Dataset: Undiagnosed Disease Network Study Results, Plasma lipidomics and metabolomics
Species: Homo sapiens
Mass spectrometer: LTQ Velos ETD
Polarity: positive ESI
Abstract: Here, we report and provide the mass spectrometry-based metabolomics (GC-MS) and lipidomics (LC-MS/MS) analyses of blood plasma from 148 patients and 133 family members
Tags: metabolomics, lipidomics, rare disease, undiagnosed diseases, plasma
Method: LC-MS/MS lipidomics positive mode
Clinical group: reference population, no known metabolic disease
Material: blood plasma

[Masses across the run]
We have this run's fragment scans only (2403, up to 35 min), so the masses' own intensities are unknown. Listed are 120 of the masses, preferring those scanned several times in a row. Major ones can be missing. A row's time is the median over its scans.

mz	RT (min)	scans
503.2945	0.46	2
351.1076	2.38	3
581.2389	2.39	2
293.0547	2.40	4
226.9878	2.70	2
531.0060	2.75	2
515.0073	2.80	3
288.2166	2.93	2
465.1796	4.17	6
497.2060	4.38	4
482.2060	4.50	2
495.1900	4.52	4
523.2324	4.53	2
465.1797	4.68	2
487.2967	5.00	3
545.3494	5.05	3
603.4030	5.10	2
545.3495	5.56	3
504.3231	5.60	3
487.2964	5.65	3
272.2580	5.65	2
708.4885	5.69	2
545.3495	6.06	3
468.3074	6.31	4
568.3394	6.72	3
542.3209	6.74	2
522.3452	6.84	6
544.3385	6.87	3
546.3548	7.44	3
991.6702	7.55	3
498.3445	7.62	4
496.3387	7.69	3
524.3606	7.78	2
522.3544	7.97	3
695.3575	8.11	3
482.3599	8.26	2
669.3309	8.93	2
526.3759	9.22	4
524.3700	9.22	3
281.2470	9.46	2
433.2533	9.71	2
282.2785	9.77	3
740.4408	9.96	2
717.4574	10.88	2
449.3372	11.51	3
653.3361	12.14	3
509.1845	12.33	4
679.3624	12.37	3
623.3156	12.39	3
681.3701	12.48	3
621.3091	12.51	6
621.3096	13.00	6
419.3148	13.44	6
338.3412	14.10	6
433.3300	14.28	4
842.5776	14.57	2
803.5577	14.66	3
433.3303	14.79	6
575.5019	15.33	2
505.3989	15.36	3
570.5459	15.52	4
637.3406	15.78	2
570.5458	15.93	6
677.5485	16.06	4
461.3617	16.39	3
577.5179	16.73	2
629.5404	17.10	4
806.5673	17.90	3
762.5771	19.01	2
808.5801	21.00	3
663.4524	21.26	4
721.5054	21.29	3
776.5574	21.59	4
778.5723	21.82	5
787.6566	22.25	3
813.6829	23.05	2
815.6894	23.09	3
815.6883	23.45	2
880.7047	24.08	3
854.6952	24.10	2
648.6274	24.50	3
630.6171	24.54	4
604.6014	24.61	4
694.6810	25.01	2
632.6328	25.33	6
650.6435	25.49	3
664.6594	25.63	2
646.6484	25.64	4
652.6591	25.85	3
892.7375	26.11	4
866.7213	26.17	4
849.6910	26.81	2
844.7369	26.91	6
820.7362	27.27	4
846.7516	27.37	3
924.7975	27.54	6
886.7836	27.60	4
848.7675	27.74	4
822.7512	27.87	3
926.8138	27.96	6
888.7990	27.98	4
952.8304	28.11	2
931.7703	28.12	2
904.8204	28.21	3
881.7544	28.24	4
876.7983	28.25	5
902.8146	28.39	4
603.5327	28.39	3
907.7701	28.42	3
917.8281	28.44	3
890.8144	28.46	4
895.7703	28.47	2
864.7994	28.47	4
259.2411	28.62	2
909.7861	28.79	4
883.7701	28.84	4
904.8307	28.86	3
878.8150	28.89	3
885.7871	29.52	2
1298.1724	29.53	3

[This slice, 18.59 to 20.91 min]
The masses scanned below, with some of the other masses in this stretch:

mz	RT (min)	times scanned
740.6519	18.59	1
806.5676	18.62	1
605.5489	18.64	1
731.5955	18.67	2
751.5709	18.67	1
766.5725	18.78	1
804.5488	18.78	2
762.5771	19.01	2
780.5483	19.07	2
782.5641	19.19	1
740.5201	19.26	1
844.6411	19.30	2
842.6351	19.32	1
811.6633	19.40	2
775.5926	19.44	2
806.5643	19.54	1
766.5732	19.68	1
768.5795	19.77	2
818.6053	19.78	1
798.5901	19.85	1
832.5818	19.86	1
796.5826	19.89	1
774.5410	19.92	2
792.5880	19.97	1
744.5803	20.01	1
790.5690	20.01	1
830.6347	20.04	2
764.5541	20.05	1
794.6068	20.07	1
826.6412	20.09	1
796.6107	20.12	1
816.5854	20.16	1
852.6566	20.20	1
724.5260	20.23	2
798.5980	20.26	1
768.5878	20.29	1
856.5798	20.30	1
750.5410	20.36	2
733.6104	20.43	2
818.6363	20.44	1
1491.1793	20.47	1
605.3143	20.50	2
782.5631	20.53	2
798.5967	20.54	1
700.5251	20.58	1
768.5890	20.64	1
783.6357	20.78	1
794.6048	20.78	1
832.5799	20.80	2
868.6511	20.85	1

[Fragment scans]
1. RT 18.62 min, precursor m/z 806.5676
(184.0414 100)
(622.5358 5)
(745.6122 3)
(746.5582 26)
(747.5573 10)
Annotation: Tentative composition C46H81NO8P+. A better scan would help confirm this. Much of the strong signal is not assigned to this ion.

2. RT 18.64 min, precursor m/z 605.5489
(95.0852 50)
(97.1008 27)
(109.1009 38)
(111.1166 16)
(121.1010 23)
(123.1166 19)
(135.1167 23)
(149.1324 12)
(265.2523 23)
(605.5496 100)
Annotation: Ion C39H73O4+, likely [M+H-H2O]+ of C39H74O5; structure open. (p = 0.95). Class: Glycerolipids.
Peak formulas, by exact mass: 605.5496 = C39H73O4+ precursor | 265.2523 = C18H33O+ | 149.1324 = C11H17+ | 135.1167 = C10H15+ | 123.1166 = C9H15+ | 121.1010 = C9H13+ | 111.1166 = C8H15+ | 109.1009 = C8H13+ | 97.1008 = C7H13+ | 95.0852 = C7H11+

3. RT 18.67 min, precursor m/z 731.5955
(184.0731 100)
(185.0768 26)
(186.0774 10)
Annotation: A weak lead: SM 36:2;O2, C41H81N2O6P, [M+H]+. The selected precursor is its M+2 isotope peak. (p = 0.61)

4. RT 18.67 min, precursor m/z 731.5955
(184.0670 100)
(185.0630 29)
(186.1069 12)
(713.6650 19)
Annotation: Tentative composition C41H82N2O6P+. The selected precursor is its M+2 isotope peak.

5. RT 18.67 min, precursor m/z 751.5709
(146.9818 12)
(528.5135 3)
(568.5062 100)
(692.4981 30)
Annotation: [M+Na]+ of SM 36:2;O2, C41H81N2O6P. (p = 1.00).
Peak formulas, by exact mass: 692.4981 = C38H72NNaO6P+ (loss of C3H9N) | 146.9818 = C2H5NaO4P+

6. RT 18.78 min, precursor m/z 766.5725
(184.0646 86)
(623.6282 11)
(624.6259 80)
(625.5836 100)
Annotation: Likely the lipid PC 36:3 (C44H82NO8P, [M+H-H2O]+). A better scan would help confirm this. (p = 0.73)

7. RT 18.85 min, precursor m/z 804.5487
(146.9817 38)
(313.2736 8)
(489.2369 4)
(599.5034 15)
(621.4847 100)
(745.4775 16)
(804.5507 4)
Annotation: Ion C44H80NNaO8P+, likely [M+Na]+ of C44H80NO8P; structure open. (p = 0.95). Class: Glycerophospholipids.
Peak formulas, by exact mass: 804.5507 = C44H80NNaO8P+ precursor | 745.4775 = C41H71NaO8P+ (loss of C3H9N) | 599.5034 = C39H67O4+ | 489.2369 = C25H39NaO6P+ | 313.2736 = C19H37O3+ | 146.9817 = C2H5NaO4P+

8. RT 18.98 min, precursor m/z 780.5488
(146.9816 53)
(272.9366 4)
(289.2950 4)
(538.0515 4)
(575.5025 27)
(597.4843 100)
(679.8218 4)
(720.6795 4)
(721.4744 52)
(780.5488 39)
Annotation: Ion C42H80NNaO8P+, likely [M+Na]+ of C42H80NO8P; structure open. (p = 0.82). Class: Glycerophospholipids.
Peak formulas, by exact mass: 780.5488 = C42H80NNaO8P+ precursor | 721.4744 = C39H71NaO8P+ (loss of C3H9N) | 146.9816 = C2H5NaO4P+

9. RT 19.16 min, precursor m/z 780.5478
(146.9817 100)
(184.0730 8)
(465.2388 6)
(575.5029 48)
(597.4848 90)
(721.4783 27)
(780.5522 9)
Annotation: Ion C42H80NNaO8P+, likely [M+Na]+ of C42H80NO8P; structure open. (p = 0.83). Class: Glycerophospholipids.
Peak formulas, by exact mass: 780.5522 = C42H80NNaO8P+ precursor | 721.4783 = C39H71NaO8P+ (loss of C3H9N) | 465.2388 = C23H39NaO6P+ | 146.9817 = C2H5NaO4P+

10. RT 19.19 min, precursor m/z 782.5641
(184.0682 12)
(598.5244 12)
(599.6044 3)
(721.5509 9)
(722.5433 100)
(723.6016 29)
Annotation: Tentative composition C44H81NO8P+. A better scan would help confirm this.

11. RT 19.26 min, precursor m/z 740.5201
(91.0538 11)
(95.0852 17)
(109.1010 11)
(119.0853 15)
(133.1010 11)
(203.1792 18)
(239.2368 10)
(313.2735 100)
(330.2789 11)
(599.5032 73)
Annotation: [M+H]+ of PE 36:4, C41H74NO8P (rule-based lipid annotation).
Peak formulas, by exact mass: 599.5032 = C39H67O4+ | 330.2789 = C22H36NO+ | 313.2735 = C19H37O3+ | 239.2368 = C16H31O+ | 203.1792 = C15H23+ | 133.1010 = C10H13+ | 119.0853 = C9H11+ | 109.1010 = C8H13+ | 95.0852 = C7H11+ | 91.0538 = C7H7+

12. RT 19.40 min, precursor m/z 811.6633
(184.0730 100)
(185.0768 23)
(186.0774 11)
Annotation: A weak lead: SM 42:3;O2, C47H91N2O6P, [M+H]+. (p = 0.58).
Peak formulas, by exact mass: 184.0730 = C5H15NO4P+

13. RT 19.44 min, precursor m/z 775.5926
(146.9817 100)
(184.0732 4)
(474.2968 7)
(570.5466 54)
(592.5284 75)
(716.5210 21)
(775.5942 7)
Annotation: Tentative composition C42H84N2O8P+. A better scan would help confirm this. (p = 0.70).
Peak formulas, by exact mass: 775.5942 = C42H84N2O8P+ precursor | 716.5210 = C39H75NO8P+ (loss of C3H9N) | 592.5284 = C37H70NO4+ | 570.5466 = C35H72NO4+ | 474.2968 = C24H45NO6P+ | 184.0732 = C5H15NO4P+

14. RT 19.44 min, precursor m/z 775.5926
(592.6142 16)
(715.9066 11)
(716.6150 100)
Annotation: Tentative composition C42H84N2O8P+.

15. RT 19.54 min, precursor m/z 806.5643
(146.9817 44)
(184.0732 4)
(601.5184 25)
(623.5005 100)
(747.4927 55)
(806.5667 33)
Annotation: Tentative composition C44H82NNaO8P+. (p = 0.74). Class: Glycerophospholipids.
Peak formulas, by exact mass: 806.5667 = C44H82NNaO8P+ precursor | 747.4927 = C41H73NaO8P+ (loss of C3H9N) | 146.9817 = C2H5NaO4P+

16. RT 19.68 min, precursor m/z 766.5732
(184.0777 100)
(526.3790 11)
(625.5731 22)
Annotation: Tentative composition C44H81NO7P+. A better scan would help confirm this. Much of the strong signal is not assigned to this ion.

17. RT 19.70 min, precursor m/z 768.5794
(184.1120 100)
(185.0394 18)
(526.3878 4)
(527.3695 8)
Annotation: Tentative composition C44H81NO7P+. The selected precursor is its M+2 isotope peak. (p = 0.62)

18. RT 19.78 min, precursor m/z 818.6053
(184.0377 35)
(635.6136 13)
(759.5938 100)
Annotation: Likely the lipid PC O-40:7 (C48H84NO7P, [M+H]+). A better scan would help confirm this. (p = 0.75).
Peak formulas, by exact mass: 759.5938 = C46H82NO5P+• | 635.6136 = C45H79O+

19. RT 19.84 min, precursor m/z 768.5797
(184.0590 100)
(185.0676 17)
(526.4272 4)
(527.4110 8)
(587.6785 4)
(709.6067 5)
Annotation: Tentative composition C44H81NO7P+. The selected precursor is its M+2 isotope peak.

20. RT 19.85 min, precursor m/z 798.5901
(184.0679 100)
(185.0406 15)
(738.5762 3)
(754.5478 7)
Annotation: The ion is C45H83NO8P+. The selected precursor is its M+2 isotope peak.

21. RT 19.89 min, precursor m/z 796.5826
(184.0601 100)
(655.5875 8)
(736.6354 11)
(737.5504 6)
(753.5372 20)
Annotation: Tentative composition C45H83NO8P+.
Peak formulas, by exact mass: 737.5504 = C43H78O7P+ (loss of C2H5NO) | 184.0601 = C8H10NO4+

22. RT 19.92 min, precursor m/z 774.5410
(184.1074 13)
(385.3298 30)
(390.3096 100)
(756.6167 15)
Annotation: Tentative composition C45H77NO7P+. A better scan would help confirm this.

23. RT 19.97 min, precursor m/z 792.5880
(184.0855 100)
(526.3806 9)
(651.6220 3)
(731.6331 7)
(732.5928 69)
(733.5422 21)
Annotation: Tentative composition C46H83NO7P+. (p = 0.90). Class: Glycerophospholipids. A better scan would help confirm this.
Peak formulas, by exact mass: 733.5422 = C43H76NO6P+•

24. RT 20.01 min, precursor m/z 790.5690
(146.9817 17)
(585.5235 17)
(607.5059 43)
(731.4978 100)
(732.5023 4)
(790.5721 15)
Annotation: Ion C44H82NNaO7P+, likely [M+Na]+ of C44H82NO7P; structure open. (p = 0.75). Class: Glycerophospholipids.
Peak formulas, by exact mass: 790.5721 = C44H82NNaO7P+ precursor | 731.4978 = C41H73NaO7P+ (loss of C3H9N) | 146.9817 = C2H5NaO4P+

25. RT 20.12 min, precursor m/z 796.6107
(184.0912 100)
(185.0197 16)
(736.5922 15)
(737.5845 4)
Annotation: Tentative composition C46H85NO7P+. The selected precursor is its M+2 isotope peak.

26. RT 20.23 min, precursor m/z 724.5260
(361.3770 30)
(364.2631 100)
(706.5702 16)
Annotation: Tentative composition C41H75NO7P+. (p = 0.85). Class: Glycerophospholipids. A better scan would help confirm this.
Peak formulas, by exact mass: 364.2631 = C25H34NO+

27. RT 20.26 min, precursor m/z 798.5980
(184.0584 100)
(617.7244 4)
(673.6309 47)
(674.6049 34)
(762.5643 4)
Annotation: The ion is C45H85NO8P+. A better scan would help confirm this.

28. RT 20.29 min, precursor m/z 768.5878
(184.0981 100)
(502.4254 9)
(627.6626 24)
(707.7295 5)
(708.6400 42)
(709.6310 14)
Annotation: Tentative composition C44H83NO7P+. A better scan would help confirm this.

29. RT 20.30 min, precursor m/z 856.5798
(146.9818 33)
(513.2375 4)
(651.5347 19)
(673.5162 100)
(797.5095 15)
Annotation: A weak lead: PC 40:6, C48H84NO8P, [M+Na]+. (p = 0.61).
Peak formulas, by exact mass: 797.5095 = C45H75NaO8P+ (loss of C3H9N) | 651.5347 = C43H71O4+ | 513.2375 = C27H39NaO6P+ | 146.9818 = C2H5NaO4P+

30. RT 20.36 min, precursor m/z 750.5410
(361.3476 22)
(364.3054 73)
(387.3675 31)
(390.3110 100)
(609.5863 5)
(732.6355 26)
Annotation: Ion C43H77NO7P+, likely [M+H-H2O]+ of C43H78NO8P; structure open.

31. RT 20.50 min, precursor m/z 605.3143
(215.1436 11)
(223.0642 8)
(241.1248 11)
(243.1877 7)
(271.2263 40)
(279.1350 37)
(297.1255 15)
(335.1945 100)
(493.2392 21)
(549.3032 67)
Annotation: The ion is C33H51O6P2+. A better scan would help confirm this.

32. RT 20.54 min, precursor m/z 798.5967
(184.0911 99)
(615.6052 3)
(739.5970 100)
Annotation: Tentative composition C45H85NO8P+. A better scan would help confirm this. (p = 0.73).
Peak formulas, by exact mass: 739.5970 = C44H84O6P+ (loss of CHNO2)

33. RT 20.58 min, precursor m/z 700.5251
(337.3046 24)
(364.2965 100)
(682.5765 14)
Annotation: Likely the lipid PE 34:1 (C39H76NO8P, [M+H-H2O]+). A better scan would help confirm this. (p = 0.73).
Peak formulas, by exact mass: 364.2965 = C19H43NO3P+

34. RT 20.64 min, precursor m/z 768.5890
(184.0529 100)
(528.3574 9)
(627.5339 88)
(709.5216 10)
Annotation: Likely the lipid PC O-36:4 (C44H82NO7P, [M+H]+). A better scan would help confirm this. (p = 0.73).
Peak formulas, by exact mass: 627.5339 = C41H71O4+

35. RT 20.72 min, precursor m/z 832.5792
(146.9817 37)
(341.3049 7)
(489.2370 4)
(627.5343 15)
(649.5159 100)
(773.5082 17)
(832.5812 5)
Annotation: A weak lead: PC 38:4, C46H84NO8P, [M+Na]+. (p = 0.50).
Peak formulas, by exact mass: 832.5812 = C46H84NNaO8P+ precursor | 773.5082 = C43H75NaO8P+ (loss of C3H9N) | 489.2370 = C25H39NaO6P+ | 341.3049 = C21H41O3+ | 146.9817 = C2H5NaO4P+

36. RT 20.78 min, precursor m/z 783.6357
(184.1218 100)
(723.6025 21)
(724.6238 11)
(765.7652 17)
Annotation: Tentative composition C45H88N2O6P+.

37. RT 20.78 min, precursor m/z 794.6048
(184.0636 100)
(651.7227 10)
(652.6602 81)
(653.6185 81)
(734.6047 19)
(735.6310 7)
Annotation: Tentative composition C46H85NO7P+. A better scan would help confirm this.

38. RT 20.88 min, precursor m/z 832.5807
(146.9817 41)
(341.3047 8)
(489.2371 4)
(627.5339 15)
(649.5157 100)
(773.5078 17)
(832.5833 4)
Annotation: A weak lead: PC 38:4, C46H84NO8P, [M+Na]+. (p = 0.50).
Peak formulas, by exact mass: 832.5833 = C46H84NNaO8P+ precursor | 773.5078 = C43H75NaO8P+ (loss of C3H9N) | 341.3047 = C21H41O3+ | 146.9817 = C2H5NaO4P+

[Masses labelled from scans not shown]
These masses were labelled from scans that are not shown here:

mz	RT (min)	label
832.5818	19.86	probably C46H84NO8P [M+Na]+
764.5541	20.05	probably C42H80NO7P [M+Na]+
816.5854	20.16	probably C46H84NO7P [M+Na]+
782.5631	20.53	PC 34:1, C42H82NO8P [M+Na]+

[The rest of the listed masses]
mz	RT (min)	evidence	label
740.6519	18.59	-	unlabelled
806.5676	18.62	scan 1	tentatively C46H81NO8P+ (the spectrum may be mixed)
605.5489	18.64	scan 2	probably C39H74O5 [M+H-H2O]+
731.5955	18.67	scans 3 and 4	perhaps an isotope peak of C41H82N2O6P+
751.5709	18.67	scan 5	SM 36:2;O2, C41H81N2O6P [M+Na]+
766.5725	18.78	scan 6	likely PC 36:3, C44H82NO8P [M+H-H2O]+
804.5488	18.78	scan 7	probably C44H80NO8P [M+Na]+
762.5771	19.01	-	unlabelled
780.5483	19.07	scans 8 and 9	probably C42H80NO8P [M+Na]+
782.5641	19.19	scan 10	tentatively C44H81NO8P+
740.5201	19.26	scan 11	PE 36:4, C41H74NO8P [M+H]+
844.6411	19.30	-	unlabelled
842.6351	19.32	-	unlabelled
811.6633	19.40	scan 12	tentatively SM 42:3;O2, C47H91N2O6P [M+H]+
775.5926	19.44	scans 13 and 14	tentatively C42H84N2O8P+
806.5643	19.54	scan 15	tentatively C44H82NNaO8P+
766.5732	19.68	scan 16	tentatively C44H81NO7P+ (the spectrum may be mixed)
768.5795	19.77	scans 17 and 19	perhaps an isotope peak of C44H81NO7P+
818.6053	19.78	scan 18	likely PC O-40:7, C48H84NO7P [M+H]+
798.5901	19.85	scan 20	perhaps an isotope peak of C45H83NO8P+
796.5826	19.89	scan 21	tentatively C45H83NO8P+
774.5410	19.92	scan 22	tentatively C45H77NO7P+
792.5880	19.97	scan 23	tentatively C46H83NO7P+
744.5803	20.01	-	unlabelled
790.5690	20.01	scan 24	probably C44H82NO7P [M+Na]+
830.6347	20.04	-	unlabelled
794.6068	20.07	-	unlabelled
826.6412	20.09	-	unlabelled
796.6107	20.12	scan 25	perhaps an isotope peak of C46H85NO7P+
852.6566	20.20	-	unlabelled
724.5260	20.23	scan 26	tentatively C41H75NO7P+
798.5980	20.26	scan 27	probably C45H85NO8P+
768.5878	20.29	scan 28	tentatively C44H83NO7P+
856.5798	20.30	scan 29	tentatively PC 40:6, C48H84NO8P [M+Na]+
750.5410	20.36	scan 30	probably C43H78NO8P [M+H-H2O]+
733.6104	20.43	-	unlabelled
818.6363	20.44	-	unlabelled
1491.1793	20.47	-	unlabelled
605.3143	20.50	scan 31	probably C33H51O6P2+
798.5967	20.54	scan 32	tentatively C45H85NO8P+
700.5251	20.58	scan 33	likely PE 34:1, C39H76NO8P [M+H-H2O]+
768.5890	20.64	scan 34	likely PC O-36:4, C44H82NO7P [M+H]+
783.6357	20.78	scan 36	tentatively C45H88N2O6P+
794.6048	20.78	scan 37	tentatively C46H85NO7P+
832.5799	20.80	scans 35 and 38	tentatively PC 38:4, C46H84NO8P [M+Na]+
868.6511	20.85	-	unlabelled